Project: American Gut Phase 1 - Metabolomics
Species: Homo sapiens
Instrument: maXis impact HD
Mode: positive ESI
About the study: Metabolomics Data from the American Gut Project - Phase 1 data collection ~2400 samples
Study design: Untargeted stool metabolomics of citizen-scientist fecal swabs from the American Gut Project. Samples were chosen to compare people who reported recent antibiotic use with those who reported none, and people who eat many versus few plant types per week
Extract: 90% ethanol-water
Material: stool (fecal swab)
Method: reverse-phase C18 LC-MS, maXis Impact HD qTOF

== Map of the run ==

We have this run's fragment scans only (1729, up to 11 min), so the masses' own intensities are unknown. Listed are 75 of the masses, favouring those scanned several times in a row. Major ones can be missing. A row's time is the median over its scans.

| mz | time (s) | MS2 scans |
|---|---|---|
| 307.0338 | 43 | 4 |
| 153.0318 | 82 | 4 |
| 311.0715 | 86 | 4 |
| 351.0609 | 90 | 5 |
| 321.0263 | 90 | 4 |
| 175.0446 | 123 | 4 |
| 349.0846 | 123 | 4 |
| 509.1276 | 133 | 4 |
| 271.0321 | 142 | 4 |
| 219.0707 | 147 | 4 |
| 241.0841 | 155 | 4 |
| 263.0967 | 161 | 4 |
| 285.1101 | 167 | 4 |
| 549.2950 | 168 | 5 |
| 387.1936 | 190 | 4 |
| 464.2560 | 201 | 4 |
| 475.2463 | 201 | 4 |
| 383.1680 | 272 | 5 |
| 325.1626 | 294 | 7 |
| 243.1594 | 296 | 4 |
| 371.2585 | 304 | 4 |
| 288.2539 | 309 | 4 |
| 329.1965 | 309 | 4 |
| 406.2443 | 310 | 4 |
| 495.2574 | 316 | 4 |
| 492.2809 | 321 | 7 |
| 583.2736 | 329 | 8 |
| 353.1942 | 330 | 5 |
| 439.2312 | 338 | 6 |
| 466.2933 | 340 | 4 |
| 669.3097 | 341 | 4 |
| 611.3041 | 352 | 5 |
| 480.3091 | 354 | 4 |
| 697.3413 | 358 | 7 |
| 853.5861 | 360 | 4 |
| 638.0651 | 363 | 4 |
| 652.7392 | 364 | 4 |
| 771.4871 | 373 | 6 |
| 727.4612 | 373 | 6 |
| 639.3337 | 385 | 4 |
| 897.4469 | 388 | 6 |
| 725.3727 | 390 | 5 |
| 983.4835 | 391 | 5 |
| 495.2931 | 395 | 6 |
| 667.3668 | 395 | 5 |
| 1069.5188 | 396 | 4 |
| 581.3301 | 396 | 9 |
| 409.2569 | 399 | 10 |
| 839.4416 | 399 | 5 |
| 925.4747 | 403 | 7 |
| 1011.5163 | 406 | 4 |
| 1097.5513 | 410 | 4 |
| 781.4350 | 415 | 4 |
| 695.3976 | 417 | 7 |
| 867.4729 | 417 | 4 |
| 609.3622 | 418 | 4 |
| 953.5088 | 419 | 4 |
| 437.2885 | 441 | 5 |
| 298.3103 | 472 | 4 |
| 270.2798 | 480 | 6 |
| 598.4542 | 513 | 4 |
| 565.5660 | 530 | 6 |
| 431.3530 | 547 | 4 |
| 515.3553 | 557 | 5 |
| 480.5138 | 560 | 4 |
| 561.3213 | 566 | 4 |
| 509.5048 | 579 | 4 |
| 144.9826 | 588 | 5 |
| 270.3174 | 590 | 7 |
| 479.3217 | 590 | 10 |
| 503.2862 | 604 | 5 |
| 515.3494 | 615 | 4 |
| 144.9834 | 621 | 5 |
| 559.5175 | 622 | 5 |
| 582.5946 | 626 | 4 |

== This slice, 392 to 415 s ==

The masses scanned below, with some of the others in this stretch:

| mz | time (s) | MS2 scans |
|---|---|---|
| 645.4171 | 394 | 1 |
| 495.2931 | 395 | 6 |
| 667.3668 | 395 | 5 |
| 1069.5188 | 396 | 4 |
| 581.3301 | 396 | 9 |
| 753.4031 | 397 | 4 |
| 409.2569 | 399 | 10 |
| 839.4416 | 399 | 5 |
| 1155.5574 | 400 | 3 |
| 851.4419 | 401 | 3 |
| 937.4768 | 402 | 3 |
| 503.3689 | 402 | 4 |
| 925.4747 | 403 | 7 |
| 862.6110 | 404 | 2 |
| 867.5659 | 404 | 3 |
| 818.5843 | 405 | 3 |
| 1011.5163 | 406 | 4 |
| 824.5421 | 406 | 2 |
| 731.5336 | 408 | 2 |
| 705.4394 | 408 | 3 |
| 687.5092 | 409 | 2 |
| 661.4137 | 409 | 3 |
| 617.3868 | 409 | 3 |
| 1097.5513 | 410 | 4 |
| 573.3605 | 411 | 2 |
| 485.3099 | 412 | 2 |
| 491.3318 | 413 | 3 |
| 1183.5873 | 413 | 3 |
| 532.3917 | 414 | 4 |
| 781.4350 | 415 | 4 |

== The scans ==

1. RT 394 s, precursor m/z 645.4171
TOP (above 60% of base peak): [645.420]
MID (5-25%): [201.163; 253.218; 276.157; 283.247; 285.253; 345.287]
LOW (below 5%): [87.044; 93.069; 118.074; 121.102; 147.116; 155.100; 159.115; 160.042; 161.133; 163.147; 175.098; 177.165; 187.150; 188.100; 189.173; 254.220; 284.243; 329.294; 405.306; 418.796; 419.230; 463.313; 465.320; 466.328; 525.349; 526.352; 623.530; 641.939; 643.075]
Small ions: 161.133 C12H17+, 147.116 C11H15+, 121.102 C9H13+, 93.069 C7H9+, 87.044 C4H7O2+.

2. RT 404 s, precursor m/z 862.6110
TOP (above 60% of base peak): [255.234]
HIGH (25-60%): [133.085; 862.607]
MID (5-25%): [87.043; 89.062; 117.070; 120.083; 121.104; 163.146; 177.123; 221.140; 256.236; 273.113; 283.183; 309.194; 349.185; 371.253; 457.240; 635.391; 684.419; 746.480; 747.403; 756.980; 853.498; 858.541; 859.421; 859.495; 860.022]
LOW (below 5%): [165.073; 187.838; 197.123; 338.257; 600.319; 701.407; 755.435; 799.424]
Best ion formula, uncertain: C42H88NO16+. This scan alone may not settle the call.

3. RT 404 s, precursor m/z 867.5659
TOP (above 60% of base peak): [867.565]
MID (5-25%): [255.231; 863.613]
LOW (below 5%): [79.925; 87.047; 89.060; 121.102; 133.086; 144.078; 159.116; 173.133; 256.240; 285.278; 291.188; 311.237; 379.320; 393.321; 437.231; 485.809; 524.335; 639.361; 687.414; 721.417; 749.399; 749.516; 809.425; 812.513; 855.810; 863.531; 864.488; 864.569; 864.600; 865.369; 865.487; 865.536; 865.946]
Best ion formula, uncertain: C42H84NaO16+. This ion alone may not settle the call.

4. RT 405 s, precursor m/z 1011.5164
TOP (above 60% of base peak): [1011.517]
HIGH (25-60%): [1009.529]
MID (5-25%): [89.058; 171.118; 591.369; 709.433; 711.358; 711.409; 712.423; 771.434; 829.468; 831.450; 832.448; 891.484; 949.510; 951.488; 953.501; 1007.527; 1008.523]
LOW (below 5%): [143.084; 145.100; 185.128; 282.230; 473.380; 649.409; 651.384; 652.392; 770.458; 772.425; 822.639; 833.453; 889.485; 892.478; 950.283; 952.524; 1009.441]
Best ion formula, uncertain: C49H80NaO20+. This scan alone may not settle the call.
Fragment ions: 473.380 C27H53O6+; 591.369 C28H56NaO11+; 651.384 C37H56NaO8+; 652.392 C37H57NaO8+•; 831.450 C43H68NaO14+ (loss of C6H12O6); 832.448 C41H68O17+•; 889.485 C46H74NaO15+ (loss of C3H6O5); 949.510 C48H78NaO17+ (loss of CH2O3); 951.488 C47H76NaO18+ (loss of C2H4O2); 953.501 C47H78NaO18+ (loss of C2H2O2); 1011.517 C49H80NaO20+ (precursor)

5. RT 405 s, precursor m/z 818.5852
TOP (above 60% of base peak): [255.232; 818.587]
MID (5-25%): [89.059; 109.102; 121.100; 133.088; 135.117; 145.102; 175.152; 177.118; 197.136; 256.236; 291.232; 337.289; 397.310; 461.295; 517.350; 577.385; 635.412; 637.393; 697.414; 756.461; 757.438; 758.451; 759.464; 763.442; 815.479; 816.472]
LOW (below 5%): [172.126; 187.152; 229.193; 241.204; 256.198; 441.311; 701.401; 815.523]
[M+NH4]+ of C40H80O15; a weak lead is CCCCCCCCCCCCCC(=O)OCCOCCOCCOCCOCCOCCOCCOCCOCCOCCOCCOCCOCCO or something close to it. This scan alone may not settle the call.
Fragment ions: 89.059 C4H9O2+; 135.117 C10H15+; 229.193 C17H25+; 255.232 C16H31O2+; 291.232 C19H31O2+; 337.289 C25H37+; 397.310 C27H41O2+; 818.587 C40H84NO15+ (precursor)

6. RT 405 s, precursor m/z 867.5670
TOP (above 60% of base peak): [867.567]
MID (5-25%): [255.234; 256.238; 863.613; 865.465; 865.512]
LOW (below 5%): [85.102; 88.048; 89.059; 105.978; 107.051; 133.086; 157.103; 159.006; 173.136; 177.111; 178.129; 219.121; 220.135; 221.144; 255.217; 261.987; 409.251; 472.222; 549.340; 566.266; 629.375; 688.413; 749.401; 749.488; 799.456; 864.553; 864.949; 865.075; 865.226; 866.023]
Best ion formula, uncertain: C42H84NaO16+. This ion alone may not settle the call.

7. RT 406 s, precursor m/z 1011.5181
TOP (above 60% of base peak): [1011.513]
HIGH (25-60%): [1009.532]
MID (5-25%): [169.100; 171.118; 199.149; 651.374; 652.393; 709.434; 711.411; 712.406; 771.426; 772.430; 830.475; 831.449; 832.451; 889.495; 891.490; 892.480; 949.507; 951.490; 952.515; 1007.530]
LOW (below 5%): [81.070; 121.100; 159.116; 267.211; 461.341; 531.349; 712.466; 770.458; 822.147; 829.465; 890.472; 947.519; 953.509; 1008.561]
Best ion formula, uncertain: C49H80NaO20+. This scan alone may not settle the call.
Fragment ions: 81.070 C6H9+; 121.100 C9H13+; 159.116 C12H15+; 169.100 C13H13+; 267.211 C20H27+; 652.393 C37H57NaO8+•; 712.406 C37H60O13+•; 771.426 C41H64NaO12+; 829.465 C44H70NaO13+ (loss of C5H10O7); 831.449 C43H68NaO14+ (loss of C6H12O6); 949.507 C48H78NaO17+ (loss of CH2O3); 951.490 C47H76NaO18+ (loss of C2H4O2); 1011.513 C49H80NaO20+ (precursor)

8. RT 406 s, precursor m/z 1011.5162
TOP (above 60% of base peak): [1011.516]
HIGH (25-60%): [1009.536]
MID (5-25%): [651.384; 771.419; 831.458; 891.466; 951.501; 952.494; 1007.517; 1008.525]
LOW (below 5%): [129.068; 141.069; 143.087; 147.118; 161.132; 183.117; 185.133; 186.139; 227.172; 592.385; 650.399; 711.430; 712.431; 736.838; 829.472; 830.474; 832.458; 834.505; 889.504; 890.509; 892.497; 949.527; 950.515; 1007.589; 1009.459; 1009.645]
Best ion formula, uncertain: C49H80NaO20+.

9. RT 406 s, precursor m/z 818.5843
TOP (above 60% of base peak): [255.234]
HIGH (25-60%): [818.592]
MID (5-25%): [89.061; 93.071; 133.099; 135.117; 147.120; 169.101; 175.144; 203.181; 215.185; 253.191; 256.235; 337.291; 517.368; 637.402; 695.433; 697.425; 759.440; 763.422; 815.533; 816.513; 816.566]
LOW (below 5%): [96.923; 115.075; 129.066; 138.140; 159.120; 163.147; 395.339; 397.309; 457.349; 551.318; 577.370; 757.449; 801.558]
Best ion formula, uncertain: C40H84NO15+. This scan alone may not settle the call.

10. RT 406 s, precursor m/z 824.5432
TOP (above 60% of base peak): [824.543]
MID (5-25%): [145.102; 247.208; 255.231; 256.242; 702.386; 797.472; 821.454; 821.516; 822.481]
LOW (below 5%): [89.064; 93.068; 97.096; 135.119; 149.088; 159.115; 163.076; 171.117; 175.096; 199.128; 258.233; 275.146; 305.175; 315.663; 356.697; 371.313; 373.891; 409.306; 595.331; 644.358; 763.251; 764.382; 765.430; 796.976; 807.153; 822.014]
Best ion formula, uncertain: C45H79NO10P+.

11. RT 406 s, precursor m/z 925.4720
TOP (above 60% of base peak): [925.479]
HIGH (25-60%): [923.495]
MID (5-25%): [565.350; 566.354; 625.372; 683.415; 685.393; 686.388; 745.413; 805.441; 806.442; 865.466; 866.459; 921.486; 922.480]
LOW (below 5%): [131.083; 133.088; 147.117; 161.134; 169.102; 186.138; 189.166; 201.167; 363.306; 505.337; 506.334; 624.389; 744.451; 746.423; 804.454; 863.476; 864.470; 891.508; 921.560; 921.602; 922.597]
Best ion formula, uncertain: C45H74NaO18+. This scan alone may not settle the call.

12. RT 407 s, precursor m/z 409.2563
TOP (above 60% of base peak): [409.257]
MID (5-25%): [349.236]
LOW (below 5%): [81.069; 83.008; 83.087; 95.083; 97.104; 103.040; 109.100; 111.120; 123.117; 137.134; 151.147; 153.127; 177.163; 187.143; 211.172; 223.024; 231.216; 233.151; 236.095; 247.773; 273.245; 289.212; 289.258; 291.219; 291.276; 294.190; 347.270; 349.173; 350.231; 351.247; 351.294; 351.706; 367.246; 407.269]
Best ion formula, uncertain: C21H38NaO6+.
Fragment ions: 123.117 C9H15+; 151.147 C11H19+; 153.127 C10H17O+; 177.163 C13H21+; 233.151 C13H22NaO2+ (loss of C8H16O4); 289.212 C17H30NaO2+ (loss of C4H8O4); 409.257 C21H38NaO6+ (precursor)

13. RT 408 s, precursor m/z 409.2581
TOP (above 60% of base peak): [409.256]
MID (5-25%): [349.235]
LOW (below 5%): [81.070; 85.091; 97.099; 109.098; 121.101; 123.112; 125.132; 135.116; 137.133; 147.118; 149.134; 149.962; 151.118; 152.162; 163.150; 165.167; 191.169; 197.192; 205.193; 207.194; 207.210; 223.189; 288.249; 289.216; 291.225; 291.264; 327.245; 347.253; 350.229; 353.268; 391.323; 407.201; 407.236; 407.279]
Best ion formula, uncertain: C23H37O6+.
Fragment ions: 81.070 C6H9+; 121.101 C9H13+; 125.132 C9H17+; 135.116 C10H15+; 207.210 C15H27+; 289.216 C19H29O2+ (loss of C4H8O4); 349.235 C21H33O4+ (loss of C2H4O2); 353.268 C21H37O4+ (loss of C2O2); 409.256 C23H37O6+ (precursor)

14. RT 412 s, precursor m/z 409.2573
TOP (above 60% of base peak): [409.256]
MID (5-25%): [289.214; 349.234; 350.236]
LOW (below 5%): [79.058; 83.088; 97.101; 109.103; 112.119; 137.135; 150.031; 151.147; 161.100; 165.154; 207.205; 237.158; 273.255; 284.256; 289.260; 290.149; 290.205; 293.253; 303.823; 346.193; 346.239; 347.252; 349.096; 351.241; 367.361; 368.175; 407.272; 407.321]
Best ion formula, uncertain: C23H37O6+. This scan alone may not settle the call.

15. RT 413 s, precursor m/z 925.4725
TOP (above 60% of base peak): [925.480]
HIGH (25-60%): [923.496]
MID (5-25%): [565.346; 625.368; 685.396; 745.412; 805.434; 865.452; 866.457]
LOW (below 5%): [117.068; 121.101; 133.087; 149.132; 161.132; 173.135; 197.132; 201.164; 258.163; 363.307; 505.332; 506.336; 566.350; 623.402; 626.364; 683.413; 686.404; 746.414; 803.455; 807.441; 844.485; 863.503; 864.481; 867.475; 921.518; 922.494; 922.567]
Best ion formula, uncertain: C45H74NaO18+. This scan alone may not settle the call.
Fragment ions: 121.101 C9H13+; 149.132 C11H17+; 161.132 C12H17+; 197.132 C15H17+; 201.164 C15H21+; 565.346 C33H50NaO6+; 623.402 C31H59O12+; 625.368 C35H54NaO8+; 683.413 C38H60NaO9+; 745.412 C39H62NaO12+ (loss of C6H12O6); 864.481 C44H73NaO15+•; 865.452 C43H70NaO16+ (loss of C2H4O2); 866.457 C43H71NaO16+•; 867.475 C45H71O16+; 925.480 C45H74NaO18+ (precursor)

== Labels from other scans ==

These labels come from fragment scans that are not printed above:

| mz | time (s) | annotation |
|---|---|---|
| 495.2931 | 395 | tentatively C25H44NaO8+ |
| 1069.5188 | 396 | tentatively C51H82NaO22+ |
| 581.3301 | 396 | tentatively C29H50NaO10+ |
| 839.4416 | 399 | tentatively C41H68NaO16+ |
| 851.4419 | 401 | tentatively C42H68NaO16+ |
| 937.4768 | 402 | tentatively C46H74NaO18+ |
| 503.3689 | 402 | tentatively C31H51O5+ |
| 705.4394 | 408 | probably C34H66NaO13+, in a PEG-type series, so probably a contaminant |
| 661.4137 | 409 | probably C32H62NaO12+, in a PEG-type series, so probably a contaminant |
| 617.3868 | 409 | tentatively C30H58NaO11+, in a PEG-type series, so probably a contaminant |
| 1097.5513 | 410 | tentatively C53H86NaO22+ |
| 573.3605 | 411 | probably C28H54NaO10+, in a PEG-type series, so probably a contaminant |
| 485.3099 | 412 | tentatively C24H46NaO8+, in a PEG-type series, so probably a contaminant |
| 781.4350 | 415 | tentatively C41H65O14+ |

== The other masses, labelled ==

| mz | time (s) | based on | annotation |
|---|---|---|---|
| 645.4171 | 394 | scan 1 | no label |
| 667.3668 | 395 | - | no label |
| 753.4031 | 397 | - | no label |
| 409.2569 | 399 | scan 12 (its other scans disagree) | tentatively C21H38NaO6+ |
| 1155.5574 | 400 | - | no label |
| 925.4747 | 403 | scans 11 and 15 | tentatively C45H74NaO18+ |
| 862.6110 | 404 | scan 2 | tentatively C42H88NO16+ |
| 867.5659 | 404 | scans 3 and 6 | tentatively C42H84NaO16+ |
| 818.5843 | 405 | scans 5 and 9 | tentatively CCCCCCCCCCCCCC(=O)OCCOCCOCCOCCOCCOCCOCCOCCOCCOCCOCCOCCOCCO or an isomer, C40H80O15 [M+NH4]+, usually a lab contaminant |
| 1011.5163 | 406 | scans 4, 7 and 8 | tentatively C49H80NaO20+ |
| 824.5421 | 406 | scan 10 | tentatively C45H79NO10P+ |
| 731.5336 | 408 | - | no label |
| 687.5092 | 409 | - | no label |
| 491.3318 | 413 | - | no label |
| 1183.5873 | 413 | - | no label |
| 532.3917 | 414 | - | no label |